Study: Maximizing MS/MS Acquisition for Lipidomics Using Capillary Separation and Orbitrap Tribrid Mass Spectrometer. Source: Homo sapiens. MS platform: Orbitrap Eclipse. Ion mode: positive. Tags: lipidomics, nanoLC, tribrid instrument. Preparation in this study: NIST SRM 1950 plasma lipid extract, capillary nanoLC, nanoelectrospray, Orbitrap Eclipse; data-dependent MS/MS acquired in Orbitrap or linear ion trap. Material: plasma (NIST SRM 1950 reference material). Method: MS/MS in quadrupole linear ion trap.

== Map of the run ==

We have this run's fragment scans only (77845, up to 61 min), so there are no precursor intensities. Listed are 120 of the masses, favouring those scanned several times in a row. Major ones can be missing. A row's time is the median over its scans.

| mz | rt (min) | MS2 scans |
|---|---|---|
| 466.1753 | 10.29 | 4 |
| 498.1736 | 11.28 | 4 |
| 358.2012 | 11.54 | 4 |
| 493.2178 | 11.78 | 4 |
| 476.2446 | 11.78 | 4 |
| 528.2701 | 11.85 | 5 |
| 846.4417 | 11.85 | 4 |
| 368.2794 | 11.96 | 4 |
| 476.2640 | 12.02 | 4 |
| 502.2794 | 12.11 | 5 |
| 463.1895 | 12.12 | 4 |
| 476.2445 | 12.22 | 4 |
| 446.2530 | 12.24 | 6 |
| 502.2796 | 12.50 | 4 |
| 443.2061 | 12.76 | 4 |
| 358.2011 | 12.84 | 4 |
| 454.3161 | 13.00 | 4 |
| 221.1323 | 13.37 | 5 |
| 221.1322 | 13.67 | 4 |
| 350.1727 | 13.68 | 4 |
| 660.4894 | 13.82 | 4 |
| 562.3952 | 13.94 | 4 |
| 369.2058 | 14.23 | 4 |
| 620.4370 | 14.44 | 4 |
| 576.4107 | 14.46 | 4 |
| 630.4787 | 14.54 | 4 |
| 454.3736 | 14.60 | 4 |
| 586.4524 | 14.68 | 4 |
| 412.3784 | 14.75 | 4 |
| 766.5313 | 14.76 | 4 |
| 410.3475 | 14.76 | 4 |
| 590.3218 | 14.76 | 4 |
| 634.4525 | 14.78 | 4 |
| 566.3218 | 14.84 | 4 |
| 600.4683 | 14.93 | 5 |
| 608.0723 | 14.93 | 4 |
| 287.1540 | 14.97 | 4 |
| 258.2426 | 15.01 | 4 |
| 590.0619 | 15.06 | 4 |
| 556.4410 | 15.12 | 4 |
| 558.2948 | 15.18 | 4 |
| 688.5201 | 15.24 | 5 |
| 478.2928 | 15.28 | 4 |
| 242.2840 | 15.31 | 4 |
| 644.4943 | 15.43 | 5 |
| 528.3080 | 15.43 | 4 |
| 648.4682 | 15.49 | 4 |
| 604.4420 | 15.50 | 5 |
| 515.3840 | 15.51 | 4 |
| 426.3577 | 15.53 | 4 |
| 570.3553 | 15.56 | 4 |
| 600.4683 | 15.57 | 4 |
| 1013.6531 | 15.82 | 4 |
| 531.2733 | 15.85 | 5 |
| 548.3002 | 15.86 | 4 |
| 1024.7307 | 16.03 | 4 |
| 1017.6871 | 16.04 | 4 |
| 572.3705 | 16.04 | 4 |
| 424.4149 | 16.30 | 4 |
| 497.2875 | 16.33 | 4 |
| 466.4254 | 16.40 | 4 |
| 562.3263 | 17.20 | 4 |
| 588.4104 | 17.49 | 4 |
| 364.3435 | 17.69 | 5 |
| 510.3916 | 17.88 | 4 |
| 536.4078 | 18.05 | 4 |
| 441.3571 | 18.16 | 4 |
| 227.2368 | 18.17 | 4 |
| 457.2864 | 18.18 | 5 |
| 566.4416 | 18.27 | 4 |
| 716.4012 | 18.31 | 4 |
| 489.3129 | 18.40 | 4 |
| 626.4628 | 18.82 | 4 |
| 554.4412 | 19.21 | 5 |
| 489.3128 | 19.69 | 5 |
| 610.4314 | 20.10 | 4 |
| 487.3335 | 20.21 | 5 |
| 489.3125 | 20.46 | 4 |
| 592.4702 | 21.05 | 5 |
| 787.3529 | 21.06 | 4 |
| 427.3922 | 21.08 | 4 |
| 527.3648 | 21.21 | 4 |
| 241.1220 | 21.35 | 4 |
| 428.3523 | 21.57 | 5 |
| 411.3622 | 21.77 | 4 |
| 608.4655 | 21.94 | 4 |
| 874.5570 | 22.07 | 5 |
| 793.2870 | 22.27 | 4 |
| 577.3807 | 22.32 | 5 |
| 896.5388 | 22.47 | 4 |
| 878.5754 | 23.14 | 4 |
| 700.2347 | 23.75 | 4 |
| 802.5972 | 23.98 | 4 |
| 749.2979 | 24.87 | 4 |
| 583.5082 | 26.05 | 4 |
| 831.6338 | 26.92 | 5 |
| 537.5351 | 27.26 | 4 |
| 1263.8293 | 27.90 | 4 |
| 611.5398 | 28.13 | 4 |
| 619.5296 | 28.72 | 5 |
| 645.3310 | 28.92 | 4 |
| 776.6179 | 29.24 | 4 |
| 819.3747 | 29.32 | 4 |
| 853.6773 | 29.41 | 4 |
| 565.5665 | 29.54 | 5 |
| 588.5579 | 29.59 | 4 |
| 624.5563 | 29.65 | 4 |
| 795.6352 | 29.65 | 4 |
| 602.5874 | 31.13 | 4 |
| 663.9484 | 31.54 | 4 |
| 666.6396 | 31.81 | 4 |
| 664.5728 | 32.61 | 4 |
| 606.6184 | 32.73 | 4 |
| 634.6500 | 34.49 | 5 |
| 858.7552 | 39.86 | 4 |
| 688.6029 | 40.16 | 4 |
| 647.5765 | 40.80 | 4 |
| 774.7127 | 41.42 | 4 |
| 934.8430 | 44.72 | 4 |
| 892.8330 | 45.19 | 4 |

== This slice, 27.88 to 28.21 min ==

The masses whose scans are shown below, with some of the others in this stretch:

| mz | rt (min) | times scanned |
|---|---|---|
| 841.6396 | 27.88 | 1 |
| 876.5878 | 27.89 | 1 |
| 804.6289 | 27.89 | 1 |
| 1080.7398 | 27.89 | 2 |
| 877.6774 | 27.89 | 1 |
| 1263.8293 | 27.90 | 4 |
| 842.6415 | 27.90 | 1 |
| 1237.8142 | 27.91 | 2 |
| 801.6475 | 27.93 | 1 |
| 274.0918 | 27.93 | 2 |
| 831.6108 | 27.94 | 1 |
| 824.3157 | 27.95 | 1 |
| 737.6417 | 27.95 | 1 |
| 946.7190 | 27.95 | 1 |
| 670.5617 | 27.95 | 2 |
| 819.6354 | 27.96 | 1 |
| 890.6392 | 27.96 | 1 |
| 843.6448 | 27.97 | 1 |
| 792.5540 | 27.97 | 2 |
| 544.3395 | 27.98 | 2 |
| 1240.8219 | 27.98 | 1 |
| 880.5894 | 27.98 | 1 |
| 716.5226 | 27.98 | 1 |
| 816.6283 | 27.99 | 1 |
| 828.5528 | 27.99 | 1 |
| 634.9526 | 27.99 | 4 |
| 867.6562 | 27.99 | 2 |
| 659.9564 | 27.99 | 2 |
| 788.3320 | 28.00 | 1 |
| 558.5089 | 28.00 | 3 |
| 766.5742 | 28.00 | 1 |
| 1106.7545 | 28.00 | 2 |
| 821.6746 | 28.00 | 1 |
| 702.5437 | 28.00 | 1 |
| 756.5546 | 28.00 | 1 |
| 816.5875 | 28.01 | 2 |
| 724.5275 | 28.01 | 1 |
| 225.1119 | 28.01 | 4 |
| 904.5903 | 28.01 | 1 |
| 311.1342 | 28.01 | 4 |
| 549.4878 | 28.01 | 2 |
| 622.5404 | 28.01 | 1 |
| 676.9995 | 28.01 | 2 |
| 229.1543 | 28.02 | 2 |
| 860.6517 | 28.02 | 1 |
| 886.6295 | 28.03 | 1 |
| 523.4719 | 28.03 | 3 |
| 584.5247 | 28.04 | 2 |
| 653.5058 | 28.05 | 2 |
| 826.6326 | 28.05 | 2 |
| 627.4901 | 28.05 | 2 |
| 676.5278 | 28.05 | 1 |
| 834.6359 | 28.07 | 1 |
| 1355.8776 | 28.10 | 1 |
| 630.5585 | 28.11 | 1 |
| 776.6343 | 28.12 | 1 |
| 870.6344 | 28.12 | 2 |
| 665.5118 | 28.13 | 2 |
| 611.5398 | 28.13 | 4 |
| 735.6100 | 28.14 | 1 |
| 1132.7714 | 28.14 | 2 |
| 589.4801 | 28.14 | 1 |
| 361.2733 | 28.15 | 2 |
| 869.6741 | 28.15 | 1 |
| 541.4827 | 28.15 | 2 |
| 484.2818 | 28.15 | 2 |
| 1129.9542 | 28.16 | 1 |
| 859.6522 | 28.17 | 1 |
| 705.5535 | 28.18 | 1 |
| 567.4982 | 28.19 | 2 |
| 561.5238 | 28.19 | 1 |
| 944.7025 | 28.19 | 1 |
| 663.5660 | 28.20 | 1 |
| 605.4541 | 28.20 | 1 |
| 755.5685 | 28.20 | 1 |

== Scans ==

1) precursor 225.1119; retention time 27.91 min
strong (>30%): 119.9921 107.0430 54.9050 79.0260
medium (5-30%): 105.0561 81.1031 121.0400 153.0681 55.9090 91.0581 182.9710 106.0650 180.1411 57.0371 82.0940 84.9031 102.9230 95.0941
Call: Ion formula C12H17O4+; adduct and structure open. This scan alone may not settle the call. Some main peaks are unassigned, so the spectrum may be mixed.

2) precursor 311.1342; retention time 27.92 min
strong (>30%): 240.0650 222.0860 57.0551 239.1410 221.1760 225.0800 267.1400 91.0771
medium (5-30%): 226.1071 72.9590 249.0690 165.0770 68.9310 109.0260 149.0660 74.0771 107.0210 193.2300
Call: Likely siloxane background ion. This scan alone may not settle the call.

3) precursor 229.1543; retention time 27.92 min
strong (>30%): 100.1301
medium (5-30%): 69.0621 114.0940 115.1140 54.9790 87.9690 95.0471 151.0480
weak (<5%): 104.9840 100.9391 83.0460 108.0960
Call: Ion formula probably C11H21N2O3+. This scan alone may not settle the call. Some main peaks are unassigned, so the spectrum may be mixed.

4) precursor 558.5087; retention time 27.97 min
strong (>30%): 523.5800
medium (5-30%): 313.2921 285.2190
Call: Ion formula C33H68NO5+; adduct and structure open. This scan alone may not settle the call. Some main peaks are unassigned, so the spectrum may be mixed.

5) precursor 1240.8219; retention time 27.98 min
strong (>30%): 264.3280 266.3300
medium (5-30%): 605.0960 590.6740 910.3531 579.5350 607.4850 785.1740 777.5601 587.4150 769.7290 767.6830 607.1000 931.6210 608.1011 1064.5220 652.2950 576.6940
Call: Ion formula C62H111N11NaO13+; adduct and structure open. This scan alone may not settle the call. Some main peaks are unassigned, so the spectrum may be mixed.

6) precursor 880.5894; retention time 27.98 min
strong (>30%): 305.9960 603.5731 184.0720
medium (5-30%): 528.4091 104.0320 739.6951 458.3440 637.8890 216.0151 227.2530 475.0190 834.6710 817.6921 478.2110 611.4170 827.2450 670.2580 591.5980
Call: Ion formula probably C45H87NO13P+. This scan alone may not settle the call.

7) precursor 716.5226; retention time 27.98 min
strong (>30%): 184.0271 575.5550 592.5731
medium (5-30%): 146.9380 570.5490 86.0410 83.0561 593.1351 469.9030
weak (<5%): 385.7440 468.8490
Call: Ion formula probably C39H75NO8P+. Likely class: Glycerophospholipids.
Peak assignments:
184.0271 = C8H9O3P+•

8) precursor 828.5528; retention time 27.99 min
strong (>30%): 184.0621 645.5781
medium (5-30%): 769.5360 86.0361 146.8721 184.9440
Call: Ion formula probably C48H79NO8P+. This scan alone may not settle the call.

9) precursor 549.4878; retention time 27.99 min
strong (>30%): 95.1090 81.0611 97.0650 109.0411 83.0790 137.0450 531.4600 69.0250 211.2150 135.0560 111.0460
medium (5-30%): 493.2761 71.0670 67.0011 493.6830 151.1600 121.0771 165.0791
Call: Ion formula C35H65O4+; adduct and structure open. This scan alone may not settle the call.

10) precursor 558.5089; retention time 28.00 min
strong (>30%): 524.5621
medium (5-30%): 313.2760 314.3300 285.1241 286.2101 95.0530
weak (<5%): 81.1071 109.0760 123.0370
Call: Ion formula probably C33H68NO5+. Some main peaks are unassigned, so the spectrum may be mixed.

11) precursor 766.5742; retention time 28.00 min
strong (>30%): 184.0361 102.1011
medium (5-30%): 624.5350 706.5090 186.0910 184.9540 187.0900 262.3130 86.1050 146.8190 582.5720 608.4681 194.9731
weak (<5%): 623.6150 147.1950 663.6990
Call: Ion formula probably C44H81NO7P+.
Peak assignments:
184.0361 = C4H11NO5P+
186.0910 = C12H12NO+
624.5350 = C41H70NO3+

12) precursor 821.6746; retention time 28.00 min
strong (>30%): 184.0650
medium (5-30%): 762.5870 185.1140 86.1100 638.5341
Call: Ion formula probably C45H94N2O8P+.

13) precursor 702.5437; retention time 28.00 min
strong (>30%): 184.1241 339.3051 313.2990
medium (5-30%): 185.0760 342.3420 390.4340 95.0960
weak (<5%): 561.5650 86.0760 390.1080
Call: A weak lead: PE O-34:2, C39H76NO7P, [M+H]+. This scan alone may not settle the call.

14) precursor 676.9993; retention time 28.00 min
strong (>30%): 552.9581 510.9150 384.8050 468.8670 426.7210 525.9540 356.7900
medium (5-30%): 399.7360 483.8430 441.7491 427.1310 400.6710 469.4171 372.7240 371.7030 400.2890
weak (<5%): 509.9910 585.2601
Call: Likely inorganic or metal-containing ion.

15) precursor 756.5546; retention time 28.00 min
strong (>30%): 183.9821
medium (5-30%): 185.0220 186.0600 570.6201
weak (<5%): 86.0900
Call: Ion formula C42H79NO8P+; adduct and structure open. This scan alone may not settle the call. Some main peaks are unassigned, so the spectrum may be mixed.

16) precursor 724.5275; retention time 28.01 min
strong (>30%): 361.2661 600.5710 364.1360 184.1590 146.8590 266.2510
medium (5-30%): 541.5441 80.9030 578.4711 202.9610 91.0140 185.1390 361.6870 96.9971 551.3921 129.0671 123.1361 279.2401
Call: Ion formula probably C41H75NO7P+.

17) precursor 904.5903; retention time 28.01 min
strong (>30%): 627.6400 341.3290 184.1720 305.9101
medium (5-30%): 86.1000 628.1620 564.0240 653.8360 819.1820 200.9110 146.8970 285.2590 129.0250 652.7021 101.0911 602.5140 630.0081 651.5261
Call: Ion formula probably C47H87NO13P+. Some main peaks are unassigned, so the spectrum may be mixed.

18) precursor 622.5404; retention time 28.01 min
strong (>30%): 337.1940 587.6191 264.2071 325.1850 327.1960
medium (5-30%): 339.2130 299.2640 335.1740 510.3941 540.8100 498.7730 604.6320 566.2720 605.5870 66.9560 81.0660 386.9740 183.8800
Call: Ion formula probably C38H72NO5+.

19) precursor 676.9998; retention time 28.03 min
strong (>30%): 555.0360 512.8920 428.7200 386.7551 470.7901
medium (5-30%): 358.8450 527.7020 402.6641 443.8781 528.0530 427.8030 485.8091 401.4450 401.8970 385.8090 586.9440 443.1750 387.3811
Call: Likely inorganic or metal-containing ion.

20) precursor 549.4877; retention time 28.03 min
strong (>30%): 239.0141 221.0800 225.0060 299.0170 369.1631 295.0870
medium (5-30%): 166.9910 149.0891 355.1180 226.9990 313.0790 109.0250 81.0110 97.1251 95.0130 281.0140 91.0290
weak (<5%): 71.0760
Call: Ion formula C35H65O4+; adduct and structure open. This scan alone may not settle the call. Some main peaks are unassigned, so the spectrum may be mixed.

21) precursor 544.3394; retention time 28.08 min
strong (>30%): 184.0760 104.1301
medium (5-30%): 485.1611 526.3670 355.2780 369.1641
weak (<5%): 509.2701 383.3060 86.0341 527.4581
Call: Ion C28H51NO7P+, likely [M+H]+ of C28H50NO7P; structure open. Likely class: Glycerophospholipids.
Peak assignments:
184.0760 = C12H10NO+

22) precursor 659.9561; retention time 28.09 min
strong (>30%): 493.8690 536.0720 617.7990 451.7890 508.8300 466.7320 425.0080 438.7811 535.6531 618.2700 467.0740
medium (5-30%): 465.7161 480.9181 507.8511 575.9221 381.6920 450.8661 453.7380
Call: Likely inorganic or metal-containing ion.

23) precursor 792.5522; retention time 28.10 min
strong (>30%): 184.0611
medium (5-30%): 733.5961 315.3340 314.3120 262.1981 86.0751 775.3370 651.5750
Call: Ion formula probably C45H79NO8P+. This scan alone may not settle the call.

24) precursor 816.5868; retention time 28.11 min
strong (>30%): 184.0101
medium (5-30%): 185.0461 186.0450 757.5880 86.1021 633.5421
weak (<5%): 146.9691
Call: Ion formula probably C46H84NNaO7P+. Another ion of the same compound would help confirm this.

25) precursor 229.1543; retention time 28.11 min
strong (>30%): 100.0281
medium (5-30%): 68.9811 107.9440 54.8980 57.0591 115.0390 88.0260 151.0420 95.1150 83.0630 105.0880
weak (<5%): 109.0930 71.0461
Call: Ion formula probably C11H21N2O3+. This scan alone may not settle the call.

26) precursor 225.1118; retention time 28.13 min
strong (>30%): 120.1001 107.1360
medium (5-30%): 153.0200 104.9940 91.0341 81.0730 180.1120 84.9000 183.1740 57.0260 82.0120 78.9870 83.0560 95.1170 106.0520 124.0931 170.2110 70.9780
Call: Ion formula C12H17O4+; adduct and structure open. This scan alone may not settle the call. Some main peaks are unassigned, so the spectrum may be mixed.

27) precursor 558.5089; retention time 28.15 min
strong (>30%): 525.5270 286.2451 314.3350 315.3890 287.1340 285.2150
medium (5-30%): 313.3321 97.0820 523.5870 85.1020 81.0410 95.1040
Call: Ion formula probably C33H68NO5+. Some main peaks are unassigned, so the spectrum may be mixed.

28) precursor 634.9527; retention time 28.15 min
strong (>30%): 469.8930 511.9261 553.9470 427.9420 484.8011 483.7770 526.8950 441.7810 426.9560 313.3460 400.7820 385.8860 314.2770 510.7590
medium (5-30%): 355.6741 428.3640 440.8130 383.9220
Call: Likely inorganic or metal-containing ion.

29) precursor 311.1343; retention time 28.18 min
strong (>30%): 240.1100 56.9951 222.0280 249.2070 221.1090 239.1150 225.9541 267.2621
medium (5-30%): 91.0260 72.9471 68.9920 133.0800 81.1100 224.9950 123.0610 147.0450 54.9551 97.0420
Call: Likely siloxane background ion. This scan alone may not settle the call.

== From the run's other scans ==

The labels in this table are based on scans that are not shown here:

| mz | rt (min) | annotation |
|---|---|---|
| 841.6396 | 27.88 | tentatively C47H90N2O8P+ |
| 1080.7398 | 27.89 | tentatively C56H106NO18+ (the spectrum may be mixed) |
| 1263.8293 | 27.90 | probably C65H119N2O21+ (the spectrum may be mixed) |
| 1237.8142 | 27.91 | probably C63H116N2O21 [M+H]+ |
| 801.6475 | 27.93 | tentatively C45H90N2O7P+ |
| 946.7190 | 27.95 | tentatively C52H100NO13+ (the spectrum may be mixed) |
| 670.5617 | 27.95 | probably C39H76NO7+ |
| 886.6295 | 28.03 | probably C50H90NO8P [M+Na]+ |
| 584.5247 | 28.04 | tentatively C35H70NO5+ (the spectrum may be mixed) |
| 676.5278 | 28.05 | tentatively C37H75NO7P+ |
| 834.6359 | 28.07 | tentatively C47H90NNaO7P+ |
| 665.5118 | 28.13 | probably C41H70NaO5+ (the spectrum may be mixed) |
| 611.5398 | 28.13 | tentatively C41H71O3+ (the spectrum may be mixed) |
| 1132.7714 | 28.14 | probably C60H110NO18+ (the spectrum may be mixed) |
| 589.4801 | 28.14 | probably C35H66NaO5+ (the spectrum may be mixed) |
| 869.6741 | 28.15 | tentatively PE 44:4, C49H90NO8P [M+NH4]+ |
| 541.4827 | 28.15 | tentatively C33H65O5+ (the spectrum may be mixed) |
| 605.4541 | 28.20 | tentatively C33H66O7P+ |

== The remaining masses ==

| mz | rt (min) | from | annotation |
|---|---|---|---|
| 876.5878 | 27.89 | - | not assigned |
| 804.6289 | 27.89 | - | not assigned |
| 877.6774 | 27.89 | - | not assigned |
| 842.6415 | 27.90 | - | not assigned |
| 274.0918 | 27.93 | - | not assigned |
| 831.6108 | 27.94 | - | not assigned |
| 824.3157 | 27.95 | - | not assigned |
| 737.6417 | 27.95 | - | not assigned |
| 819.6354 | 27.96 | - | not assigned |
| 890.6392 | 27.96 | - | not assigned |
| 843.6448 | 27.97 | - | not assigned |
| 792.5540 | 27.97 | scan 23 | tentatively C45H79NO8P+ |
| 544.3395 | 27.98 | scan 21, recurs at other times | probably C28H50NO7P [M+H]+ (perhaps background, or a peak's tail) |
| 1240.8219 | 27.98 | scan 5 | probably C62H111N11NaO13+ (the spectrum may be mixed) |
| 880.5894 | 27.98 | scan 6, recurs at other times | tentatively C45H87NO13P+ (perhaps background, or a peak's tail) |
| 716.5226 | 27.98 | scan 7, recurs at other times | tentatively C39H75NO8P+ (perhaps background, or a peak's tail) |
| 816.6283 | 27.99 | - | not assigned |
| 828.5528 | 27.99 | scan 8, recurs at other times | tentatively C48H79NO8P+ (perhaps background, or a peak's tail) |
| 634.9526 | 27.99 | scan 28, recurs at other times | probably an inorganic or metal-containing ion (perhaps background, or a peak's tail) |
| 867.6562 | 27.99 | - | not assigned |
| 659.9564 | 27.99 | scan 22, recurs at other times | probably an inorganic or metal-containing ion (perhaps background, or a peak's tail) |
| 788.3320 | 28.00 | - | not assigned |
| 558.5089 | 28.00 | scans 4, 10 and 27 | probably C33H68NO5+ (the spectrum may be mixed) |
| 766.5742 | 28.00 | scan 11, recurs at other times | tentatively C44H81NO7P+ (perhaps background, or a peak's tail) |
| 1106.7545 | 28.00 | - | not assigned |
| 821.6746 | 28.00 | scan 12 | tentatively C45H94N2O8P+ |
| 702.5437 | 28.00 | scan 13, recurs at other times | tentatively PE O-34:2, C39H76NO7P [M+H]+ (perhaps background, or a peak's tail) |
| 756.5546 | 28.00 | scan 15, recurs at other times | probably C42H79NO8P+ (the spectrum may be mixed) (perhaps background, or a peak's tail) |
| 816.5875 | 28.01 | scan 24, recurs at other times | tentatively C46H84NNaO7P+ (perhaps background, or a peak's tail) |
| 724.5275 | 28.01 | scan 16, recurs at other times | tentatively C41H75NO7P+ (perhaps background, or a peak's tail) |
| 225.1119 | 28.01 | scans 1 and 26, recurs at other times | probably C12H17O4+ (the spectrum may be mixed) (perhaps background, or a peak's tail) |
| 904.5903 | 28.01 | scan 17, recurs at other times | tentatively C47H87NO13P+ (the spectrum may be mixed) (perhaps background, or a peak's tail) |
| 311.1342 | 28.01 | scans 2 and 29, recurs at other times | probably a siloxane background ion (perhaps background, or a peak's tail) |
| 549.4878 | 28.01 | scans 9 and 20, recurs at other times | probably C35H65O4+ (perhaps background, or a peak's tail) |
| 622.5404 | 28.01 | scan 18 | tentatively C38H72NO5+ |
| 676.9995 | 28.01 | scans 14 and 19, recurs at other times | probably an inorganic or metal-containing ion (perhaps background, or a peak's tail) |
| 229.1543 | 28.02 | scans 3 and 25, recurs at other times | tentatively C11H21N2O3+ (the spectrum may be mixed) (perhaps background, or a peak's tail) |
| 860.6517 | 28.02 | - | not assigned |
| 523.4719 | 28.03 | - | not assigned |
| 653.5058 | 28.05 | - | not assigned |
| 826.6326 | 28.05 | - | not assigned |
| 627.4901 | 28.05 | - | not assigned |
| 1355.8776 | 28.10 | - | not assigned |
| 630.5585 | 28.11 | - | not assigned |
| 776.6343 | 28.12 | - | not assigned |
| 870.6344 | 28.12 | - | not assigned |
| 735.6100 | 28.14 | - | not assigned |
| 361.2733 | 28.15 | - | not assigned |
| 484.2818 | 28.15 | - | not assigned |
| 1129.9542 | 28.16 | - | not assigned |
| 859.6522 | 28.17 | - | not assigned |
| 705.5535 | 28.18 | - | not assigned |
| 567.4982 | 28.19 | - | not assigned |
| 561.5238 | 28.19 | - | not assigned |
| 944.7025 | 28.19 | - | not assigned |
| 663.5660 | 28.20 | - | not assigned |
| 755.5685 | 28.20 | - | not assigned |